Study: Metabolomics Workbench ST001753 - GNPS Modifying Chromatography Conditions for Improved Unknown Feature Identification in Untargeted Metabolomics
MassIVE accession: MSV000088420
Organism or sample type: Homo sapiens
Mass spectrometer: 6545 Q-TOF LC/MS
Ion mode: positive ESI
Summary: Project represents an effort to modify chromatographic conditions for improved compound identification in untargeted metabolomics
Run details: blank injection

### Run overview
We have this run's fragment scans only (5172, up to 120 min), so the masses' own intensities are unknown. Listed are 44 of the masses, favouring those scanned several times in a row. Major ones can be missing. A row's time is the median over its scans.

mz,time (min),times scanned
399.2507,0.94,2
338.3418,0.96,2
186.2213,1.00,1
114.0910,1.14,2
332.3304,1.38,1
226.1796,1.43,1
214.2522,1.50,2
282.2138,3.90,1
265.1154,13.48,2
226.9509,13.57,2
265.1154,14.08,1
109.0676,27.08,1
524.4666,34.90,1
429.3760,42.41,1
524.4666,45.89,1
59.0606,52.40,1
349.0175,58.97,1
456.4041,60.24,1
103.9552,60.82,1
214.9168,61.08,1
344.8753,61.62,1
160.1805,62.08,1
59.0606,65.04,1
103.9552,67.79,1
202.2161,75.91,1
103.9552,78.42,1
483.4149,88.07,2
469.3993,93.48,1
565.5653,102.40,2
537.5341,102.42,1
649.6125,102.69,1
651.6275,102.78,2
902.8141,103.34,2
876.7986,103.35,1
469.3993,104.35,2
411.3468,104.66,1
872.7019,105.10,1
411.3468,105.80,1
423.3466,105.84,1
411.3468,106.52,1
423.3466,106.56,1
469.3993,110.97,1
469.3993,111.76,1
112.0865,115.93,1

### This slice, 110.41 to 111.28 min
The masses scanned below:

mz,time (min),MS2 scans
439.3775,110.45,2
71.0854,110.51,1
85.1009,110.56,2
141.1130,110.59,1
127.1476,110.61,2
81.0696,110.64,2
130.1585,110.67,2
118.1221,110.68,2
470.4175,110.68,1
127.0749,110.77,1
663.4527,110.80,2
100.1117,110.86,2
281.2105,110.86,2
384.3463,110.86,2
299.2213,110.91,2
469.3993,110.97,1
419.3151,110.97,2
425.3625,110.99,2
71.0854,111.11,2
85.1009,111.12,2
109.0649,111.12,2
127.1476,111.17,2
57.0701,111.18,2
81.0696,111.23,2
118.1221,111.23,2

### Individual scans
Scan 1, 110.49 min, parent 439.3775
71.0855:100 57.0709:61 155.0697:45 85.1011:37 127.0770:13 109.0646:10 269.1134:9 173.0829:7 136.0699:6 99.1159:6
Likely formula C27H50O4 ([M+H]+, ion C27H51O4+).
Assigned peaks:
- 57.0709: C4H9+
- 71.0855: C5H11+
- 85.1011: C6H13+
- 99.1159: C7H15+
- 109.0646: C7H9O+
- 155.0697: C8H11O3+
Chance of each structure for C27H50O4 [M+H]+:
- CC(C)CCCCCCCOC(=O)C1CCCCC1C(=O)OCCCCCCC(C)C (in silico) (0.10)
- CC(C)CCCCCCCCOC(=O)C1CCCCC1C(=O)OCCCCCC(C)C (0.08)
- CC(C)CCCCCCCCCOC(=O)C1CCCCC1C(=O)OCCCCC(C)C (0.07)
- CC(C)CCCCCCCCCCOC(=O)C1CCCCC1C(=O)OCCCC(C)C (0.05)
- CCCCCCCOC(=O)C1CCCCC1C(=O)OCCCCCCCCCC(C)C (0.03)
- other (0.67)

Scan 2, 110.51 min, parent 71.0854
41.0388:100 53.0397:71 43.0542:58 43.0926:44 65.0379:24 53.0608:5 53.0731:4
The ion is C5H11+. Possibly formed in the source.
Assigned peaks:
- 41.0388: C3H5+ (loss of C2H6)
- 43.0542: C3H7+ (loss of C2H4)

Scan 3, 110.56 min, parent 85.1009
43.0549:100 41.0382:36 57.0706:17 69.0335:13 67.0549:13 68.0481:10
The ion is C6H13+.
Assigned peaks:
- 41.0382: C3H5+ (loss of C3H8)
- 43.0549: C3H7+ (loss of C3H6)
- 57.0706: C4H9+ (loss of C2H4)

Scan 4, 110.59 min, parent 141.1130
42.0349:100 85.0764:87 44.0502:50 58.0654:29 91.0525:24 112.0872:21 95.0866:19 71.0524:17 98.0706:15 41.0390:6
Level 3: C6H12N4 | [M+H]+ | Methenamine or isomer | C1N2CN3CN1CN(C2)C3.
Assigned peaks:
- 42.0349: C2H4N+ (loss of C4H9N3)
- 44.0502: C2H6N+ (loss of C4H7N3)
- 58.0654: C3H8N+ (loss of C3H5N3)
- 85.0764: C4H9N2+ (loss of C2H4N2)
- 98.0706: C4H8N3+ (loss of C2H5N)
- 112.0872: C5H10N3+ (loss of CH3N)

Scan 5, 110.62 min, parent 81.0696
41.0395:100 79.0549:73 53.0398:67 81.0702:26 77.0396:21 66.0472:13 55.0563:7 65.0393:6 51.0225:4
Best ion formula, uncertain: C6H9+.

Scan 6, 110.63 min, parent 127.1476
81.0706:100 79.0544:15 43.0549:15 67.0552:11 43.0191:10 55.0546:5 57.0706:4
The ion is C9H19+. Much of the strong signal is not assigned to this ion.

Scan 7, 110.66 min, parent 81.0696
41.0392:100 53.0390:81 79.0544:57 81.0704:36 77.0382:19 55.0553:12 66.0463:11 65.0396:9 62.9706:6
Best ion formula, uncertain: C6H9+.
Assigned peaks:
- 41.0392: C3H5+ (loss of C3H4)
- 53.0390: C4H5+ (loss of C2H4)
- 55.0553: C4H7+ (loss of C2H2)
- 65.0396: C5H5+ (loss of CH4)
- 81.0704: C6H9+ (precursor)

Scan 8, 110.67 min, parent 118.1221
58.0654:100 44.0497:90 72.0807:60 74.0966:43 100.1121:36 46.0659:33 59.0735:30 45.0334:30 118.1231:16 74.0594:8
N,N-Diethylethanolamine, C6H15NO, [M+H]+, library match (level 2). SMILES CCN(CC)CCO.
Assigned peaks:
- 44.0497: C2H6N+ (loss of C4H10O)
- 45.0334: C2H5O+ (loss of C4H11N)
- 46.0659: C2H8N+ (loss of C4H8O)
- 58.0654: C3H8N+ (loss of C3H8O)
- 72.0807: C4H10N+ (loss of C2H6O)
- 74.0966: C4H12N+ (loss of C2H4O)
- 100.1121: C6H14N+ (loss of H2O)
- 118.1231: C6H16NO+ (precursor)

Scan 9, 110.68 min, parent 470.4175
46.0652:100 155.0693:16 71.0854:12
Candidate ion formulas, none certain: C28H56NO4+ 0.57. Under C28H56NO4+: fragments: 155.0693 C8H11O3+, 71.0854 C5H11+, 46.0652 C2H8N+.

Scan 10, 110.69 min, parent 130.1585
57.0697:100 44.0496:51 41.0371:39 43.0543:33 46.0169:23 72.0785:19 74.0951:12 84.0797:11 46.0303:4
The ion is C8H20N+. Class: Organonitrogen compounds.
Assigned peaks:
- 43.0543: C3H7+ (loss of C5H13N)
- 44.0496: C2H6N+ (loss of C6H14)
- 57.0697: C4H9+ (loss of C4H11N)

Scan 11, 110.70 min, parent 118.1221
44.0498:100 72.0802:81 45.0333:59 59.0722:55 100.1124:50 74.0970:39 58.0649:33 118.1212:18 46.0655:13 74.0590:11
C6H15NO, seen as [M+H]+. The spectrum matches N,N-Diethylethanolamine, CCN(CC)CCO (MSI level 2).
Assigned peaks:
- 44.0498: C2H6N+ (loss of C4H10O)
- 45.0333: C2H5O+ (loss of C4H11N)
- 46.0655: C2H8N+ (loss of C4H8O)
- 58.0649: C3H8N+ (loss of C3H8O)
- 72.0802: C4H10N+ (loss of C2H6O)
- 74.0970: C4H12N+ (loss of C2H4O)
- 100.1124: C6H14N+ (loss of H2O)

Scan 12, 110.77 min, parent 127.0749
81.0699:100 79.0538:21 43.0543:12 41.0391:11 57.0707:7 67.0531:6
The ion is C7H11O2+.
Assigned peaks:
- 41.0391: C3H5+ (loss of C4H6O2)
- 43.0543: C3H7+ (loss of C4H4O2)
- 57.0707: C4H9+ (loss of C3H2O2)
- 79.0538: C6H7+ (loss of CH4O2)
- 81.0699: C6H9+ (loss of CH2O2)

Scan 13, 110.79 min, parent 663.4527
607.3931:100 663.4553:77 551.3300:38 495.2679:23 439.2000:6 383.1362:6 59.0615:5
[M+H]+ of C42H63O4P, probably Tris(2,4-di-tert-butylphenyl)phosphate, CC(C)(C)c1ccc(OP(=O)(Oc2ccc(C(C)(C)C)cc2C(C)(C)C)Oc2ccc(C(C)(C)C)cc2C(C)(C)C)c(C(C)(C)C)c1. Class: Organic phosphoric acids and derivatives.
Assigned peaks:
- 495.2679: C30H40O4P+
- 551.3300: C34H48O4P+
- 607.3931: C38H56O4P+ (loss of C4H8)
- 663.4553: C42H64O4P+ (precursor)
Chance of each structure for C42H63O4P [M+H]+:
- Tris(2,4-di-tert-butylphenyl)phosphate, CC(C)(C)c1ccc(OP(=O)(Oc2ccc(C(C)(C)C)cc2C(C)(C)C)Oc2ccc(C(C)(C)C)cc2C(C)(C)C)c(C(C)(C)C)c1 (0.75)
- other (0.25)

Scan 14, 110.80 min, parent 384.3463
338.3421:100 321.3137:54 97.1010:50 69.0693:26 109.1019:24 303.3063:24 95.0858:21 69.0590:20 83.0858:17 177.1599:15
Likely formula C23H45NO3 ([M+H]+, ion C23H46NO3+).
Assigned peaks:
- 69.0693: C5H9+
- 83.0858: C6H11+
- 95.0858: C7H11+
- 97.1010: C7H13+
- 109.1019: C8H13+
- 303.3063: C22H39+
- 321.3137: C22H41O+ (loss of CH5NO2)
- 338.3421: C22H44NO+ (loss of CH2O2)
Chance of each structure for C23H45NO3 [M+H]+:
- 23-amino-23-oxotricosanoic acid, NC(=O)CCCCCCCCCCCCCCCCCCCCCC(=O)O (0.30)
- other (0.70)

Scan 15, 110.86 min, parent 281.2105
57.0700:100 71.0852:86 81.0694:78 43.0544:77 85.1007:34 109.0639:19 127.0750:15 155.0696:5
The ion is C17H29O3+.
Assigned peaks:
- 43.0544: C3H7+
- 57.0700: C4H9+
- 71.0852: C5H11+
- 81.0694: C6H9+
- 85.1007: C6H13+
- 109.0639: C7H9O+
- 127.0750: C7H11O2+
- 155.0696: C8H11O3+

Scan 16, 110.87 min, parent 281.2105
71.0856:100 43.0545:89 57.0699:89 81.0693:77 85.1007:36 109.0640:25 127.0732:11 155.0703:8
The ion is C17H29O3+.
Assigned peaks:
- 43.0545: C3H7+
- 57.0699: C4H9+
- 71.0856: C5H11+
- 81.0693: C6H9+
- 85.1007: C6H13+
- 109.0640: C7H9O+
- 155.0703: C8H11O3+

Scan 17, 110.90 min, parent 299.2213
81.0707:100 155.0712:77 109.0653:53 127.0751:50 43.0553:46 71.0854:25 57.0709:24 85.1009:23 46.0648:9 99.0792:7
Likely formula C17H30O4 ([M+H]+, ion C17H31O4+).
Assigned peaks:
- 43.0553: C3H7+
- 57.0709: C4H9+
- 71.0854: C5H11+
- 81.0707: C6H9+
- 85.1009: C6H13+
- 109.0653: C7H9O+
- 127.0751: C7H11O2+
- 155.0712: C8H11O3+
Chance of each structure for C17H30O4 [M+H]+:
- 2-(7-methyloctoxycarbonyl)cyclohexane-1-carboxylic acid, CC(C)CCCCCCOC(=O)C1CCCCC1C(=O)O (in silico) (0.07)
- Mono-isononyl-cyclohexane-1,2-dicarboxylate, CCCCC(C)CCCOC(=O)C1CCCCC1C(=O)O (0.05)
- other (0.88)

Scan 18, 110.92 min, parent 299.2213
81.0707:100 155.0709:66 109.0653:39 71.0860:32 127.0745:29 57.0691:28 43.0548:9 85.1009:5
Likely formula C17H30O4 ([M+H]+, ion C17H31O4+).
Assigned peaks:
- 43.0548: C3H7+
- 57.0691: C4H9+
- 71.0860: C5H11+
- 81.0707: C6H9+
- 85.1009: C6H13+
- 109.0653: C7H9O+
- 127.0745: C7H11O2+
- 155.0709: C8H11O3+
Chance of each structure for C17H30O4 [M+H]+:
- 2-(7-methyloctoxycarbonyl)cyclohexane-1-carboxylic acid, CC(C)CCCCCCOC(=O)C1CCCCC1C(=O)O (in silico) (0.07)
- Mono-isononyl-cyclohexane-1,2-dicarboxylate, CCCCC(C)CCCOC(=O)C1CCCCC1C(=O)O (0.05)
- other (0.88)

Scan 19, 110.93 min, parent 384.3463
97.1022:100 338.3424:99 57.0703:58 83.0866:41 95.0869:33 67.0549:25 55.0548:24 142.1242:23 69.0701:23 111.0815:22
Likely formula C23H45NO3 ([M+H]+, ion C23H46NO3+).
Assigned peaks:
- 55.0548: C4H7+
- 57.0703: C4H9+
- 67.0549: C5H7+
- 69.0701: C5H9+
- 83.0866: C6H11+
- 97.1022: C7H13+
- 111.0815: C7H11O+
- 338.3424: C22H44NO+ (loss of CH2O2)

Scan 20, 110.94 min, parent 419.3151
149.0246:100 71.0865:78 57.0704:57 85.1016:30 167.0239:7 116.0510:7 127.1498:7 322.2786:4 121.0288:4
[M+H]+, C26H42O4, CC(C)CCCCCCOC(=O)c1ccccc1C(=O)OCCCCCCC(C)C, Diisononyl phthalate [level 2] A positional isomer or stereoisomer could give the same spectrum.
Assigned peaks:
- 57.0704: C4H9+
- 71.0865: C5H11+
- 85.1016: C6H13+
- 121.0288: C7H5O2+

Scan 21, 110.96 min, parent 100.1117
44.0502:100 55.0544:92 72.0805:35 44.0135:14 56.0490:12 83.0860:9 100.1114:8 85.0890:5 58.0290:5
Likely formula C6H13N ([M+H]+, ion C6H14N+).
Assigned peaks:
- 44.0502: C2H6N+ (loss of C4H8)
- 55.0544: C4H7+ (loss of C2H7N)
- 56.0490: C3H6N+ (loss of C3H8)
- 72.0805: C4H10N+ (loss of C2H4)
- 83.0860: C6H11+ (loss of NH3)
- 100.1114: C6H14N+ (precursor)

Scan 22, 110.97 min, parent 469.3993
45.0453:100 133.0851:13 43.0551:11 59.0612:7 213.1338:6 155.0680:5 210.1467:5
Candidate ion formulas, none certain: C27H53N2O4+ 0.80. Top candidate: [M+H]+ of C27H52N2O4. Under C27H53N2O4+: assigned ions: 59.0612 C2H7N2+, 43.0551 C3H7+.

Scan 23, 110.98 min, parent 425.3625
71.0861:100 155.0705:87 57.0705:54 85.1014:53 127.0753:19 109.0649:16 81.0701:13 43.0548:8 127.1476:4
[M+H]+, C26H48O4, CC(C)CCCCCCOC(=O)C1CCCCC1C(=O)OCCCCCCC(C)C, DINCH [level 2].
Assigned peaks:
- 57.0705: C4H9+ from *CC(C)C
- 71.0861: C5H11+ from *CCC(C)C
- 81.0701: C6H9+
- 85.1014: C6H13+ from *CCCC(C)C
- 109.0649: C7H9O+
- 127.0753: C7H11O2+
- 127.1476: C9H19+ from *CCCCCCC(C)C
- 155.0705: C8H11O3+

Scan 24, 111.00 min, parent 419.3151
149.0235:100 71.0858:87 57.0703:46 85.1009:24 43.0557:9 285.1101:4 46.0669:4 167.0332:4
C26H42O4, seen as [M+H]+. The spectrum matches Bis(3,5,5-trimethylhexyl) phthalate, CC(CCOC(=O)c1ccccc1C(=O)OCCC(C)CC(C)(C)C)CC(C)(C)C (MSI level 2). No standard was run, so an isomer is possible.
Assigned peaks:
- 57.0703: C4H9+
- 71.0858: C5H11+
- 85.1009: C6H13+
- 149.0235: C8H5O3+
- 167.0332: C8H7O4+

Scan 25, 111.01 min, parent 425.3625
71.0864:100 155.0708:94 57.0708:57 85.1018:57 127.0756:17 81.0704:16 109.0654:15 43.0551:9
Putatively DINCH (C26H48O4, [M+H]+): CC(C)CCCCCCOC(=O)C1CCCCC1C(=O)OCCCCCCC(C)C.
Assigned peaks:
- 57.0708: C4H9+ from *CC(C)C
- 71.0864: C5H11+ from *CCC(C)C
- 81.0704: C6H9+
- 85.1018: C6H13+ from *CCCC(C)C
- 109.0654: C7H9O+
- 127.0756: C7H11O2+
- 155.0708: C8H11O3+

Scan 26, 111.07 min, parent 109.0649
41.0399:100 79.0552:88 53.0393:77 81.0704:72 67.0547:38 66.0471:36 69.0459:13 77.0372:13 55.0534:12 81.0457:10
Likely formula C7H8O ([M+H]+, ion C7H9O+).
Assigned peaks:
- 53.0393: C4H5+ (loss of C3H4O)
- 55.0534: C4H7+ (loss of C3H2O)
- 67.0547: C5H7+ (loss of C2H2O)
- 79.0552: C6H7+ (loss of CH2O)
- 81.0704: C6H9+ (loss of CO)

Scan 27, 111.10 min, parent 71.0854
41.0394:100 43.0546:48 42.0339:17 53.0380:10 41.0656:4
The ion is C5H11+.
Assigned peaks:
- 41.0394: C3H5+ (loss of C2H6)
- 43.0546: C3H7+ (loss of C2H4)

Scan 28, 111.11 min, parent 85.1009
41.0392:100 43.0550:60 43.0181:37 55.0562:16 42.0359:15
The ion is C6H13+. Possibly formed in the source.
Assigned peaks:
- 41.0392: C3H5+ (loss of C3H8)
- 43.0550: C3H7+ (loss of C3H6)

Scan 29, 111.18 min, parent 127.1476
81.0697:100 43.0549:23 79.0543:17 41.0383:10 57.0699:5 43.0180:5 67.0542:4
The ion is C9H19+. Much of the strong signal is not assigned to this ion.

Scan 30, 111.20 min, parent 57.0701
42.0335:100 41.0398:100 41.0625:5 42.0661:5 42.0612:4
The ion is C4H9+. Possibly formed in the source. Much of the strong signal is not assigned to this ion.

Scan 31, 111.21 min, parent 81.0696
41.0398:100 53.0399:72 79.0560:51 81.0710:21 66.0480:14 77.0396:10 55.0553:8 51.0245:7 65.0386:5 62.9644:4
Best ion formula, uncertain: C6H9+. Possibly formed in the source.

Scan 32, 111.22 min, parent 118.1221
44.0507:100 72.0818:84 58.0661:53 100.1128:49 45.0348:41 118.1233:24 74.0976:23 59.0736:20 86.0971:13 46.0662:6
Level 2: N,N-Diethylethanolamine | C6H15NO | [M+H]+ | CCN(CC)CCO.
Assigned peaks:
- 46.0662: C2H8N+ (loss of C4H8O)
- 58.0661: C3H8N+ (loss of C3H8O)
- 72.0818: C4H10N+ (loss of C2H6O)
- 100.1128: C6H14N+ (loss of H2O)
- 118.1233: C6H16NO+ (precursor)

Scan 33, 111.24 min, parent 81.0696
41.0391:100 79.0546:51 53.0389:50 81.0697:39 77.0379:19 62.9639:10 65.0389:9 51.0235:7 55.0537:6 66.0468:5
Best ion formula, uncertain: C6H9+.
Assigned peaks:
- 41.0391: C3H5+ (loss of C3H4)
- 51.0235: C4H3+ (loss of C2H6)
- 53.0389: C4H5+ (loss of C2H4)
- 55.0537: C4H7+ (loss of C2H2)
- 65.0389: C5H5+ (loss of CH4)
- 81.0697: C6H9+ (precursor)

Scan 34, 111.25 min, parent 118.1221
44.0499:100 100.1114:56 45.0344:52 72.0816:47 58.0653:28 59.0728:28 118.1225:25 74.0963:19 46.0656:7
[M+H]+, C6H15NO, CCN(CC)CCO, N,N-Diethylethanolamine [level 2].
Assigned peaks:
- 44.0499: C2H6N+ (loss of C4H10O)
- 45.0344: C2H5O+ (loss of C4H11N)
- 46.0656: C2H8N+ (loss of C4H8O)
- 58.0653: C3H8N+ (loss of C3H8O)
- 72.0816: C4H10N+ (loss of C2H6O)
- 74.0963: C4H12N+ (loss of C2H4O)
- 100.1114: C6H14N+ (loss of H2O)
- 118.1225: C6H16NO+ (precursor)

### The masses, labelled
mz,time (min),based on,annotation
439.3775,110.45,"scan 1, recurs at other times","probably C27H50O4 [M+H]+ (perhaps background, or a peak's tail)"
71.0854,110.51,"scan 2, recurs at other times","C5H11+ (perhaps background, or a peak's tail)"
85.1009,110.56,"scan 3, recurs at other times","C6H13+ (perhaps background, or a peak's tail)"
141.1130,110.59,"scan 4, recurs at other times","tentatively Methenamine or an isomer, C6H12N4 [M+H]+, usually a lab contaminant (perhaps background, or a peak's tail)"
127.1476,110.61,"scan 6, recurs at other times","probably C9H19+ (the spectrum may be mixed) (perhaps background, or a peak's tail)"
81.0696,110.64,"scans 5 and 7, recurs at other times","tentatively C6H9+ (perhaps background, or a peak's tail)"
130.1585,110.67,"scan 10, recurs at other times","C8H20N+ (perhaps background, or a peak's tail)"
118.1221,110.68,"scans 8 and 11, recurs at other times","putatively N,N-Diethylethanolamine, C6H15NO [M+H]+, usually a lab contaminant (perhaps background, or a peak's tail)"
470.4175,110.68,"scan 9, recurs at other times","unknown (perhaps background, or a peak's tail)"
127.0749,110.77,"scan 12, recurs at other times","C7H11O2+ (perhaps background, or a peak's tail)"
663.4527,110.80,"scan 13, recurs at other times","likely Tris(2,4-di-tert-butylphenyl)phosphate, C42H63O4P [M+H]+, usually a lab contaminant (perhaps background, or a peak's tail)"
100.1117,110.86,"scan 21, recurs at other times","probably C6H13N [M+H]+ (perhaps background, or a peak's tail)"
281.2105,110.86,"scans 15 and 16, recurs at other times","C17H29O3+ (perhaps background, or a peak's tail)"
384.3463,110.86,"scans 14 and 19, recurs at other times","probably C23H45NO3 [M+H]+ (perhaps background, or a peak's tail)"
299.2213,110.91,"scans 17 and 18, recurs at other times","probably C17H30O4 [M+H]+ (perhaps background, or a peak's tail)"
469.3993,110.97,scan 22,unknown
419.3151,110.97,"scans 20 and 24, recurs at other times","putatively Diisononyl phthalate or an isomer, C26H42O4 [M+H]+, usually a lab contaminant (perhaps background, or a peak's tail)"
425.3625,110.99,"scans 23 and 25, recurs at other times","putatively DINCH, C26H48O4 [M+H]+, usually a lab contaminant (perhaps background, or a peak's tail)"
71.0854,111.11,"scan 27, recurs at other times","C5H11+ (perhaps background, or a peak's tail)"
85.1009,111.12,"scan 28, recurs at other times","probably C6H13+ (perhaps background, or a peak's tail)"
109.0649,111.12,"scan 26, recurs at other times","probably C7H8O [M+H]+ (perhaps background, or a peak's tail)"
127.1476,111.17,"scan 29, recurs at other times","probably C9H19+ (the spectrum may be mixed) (perhaps background, or a peak's tail)"
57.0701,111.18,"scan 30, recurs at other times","probably C4H9+ (the spectrum may be mixed) (perhaps background, or a peak's tail)"
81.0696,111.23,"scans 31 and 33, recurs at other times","tentatively C6H9+ (perhaps background, or a peak's tail)"
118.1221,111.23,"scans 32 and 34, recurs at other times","putatively N,N-Diethylethanolamine, C6H15NO [M+H]+, usually a lab contaminant (perhaps background, or a peak's tail)"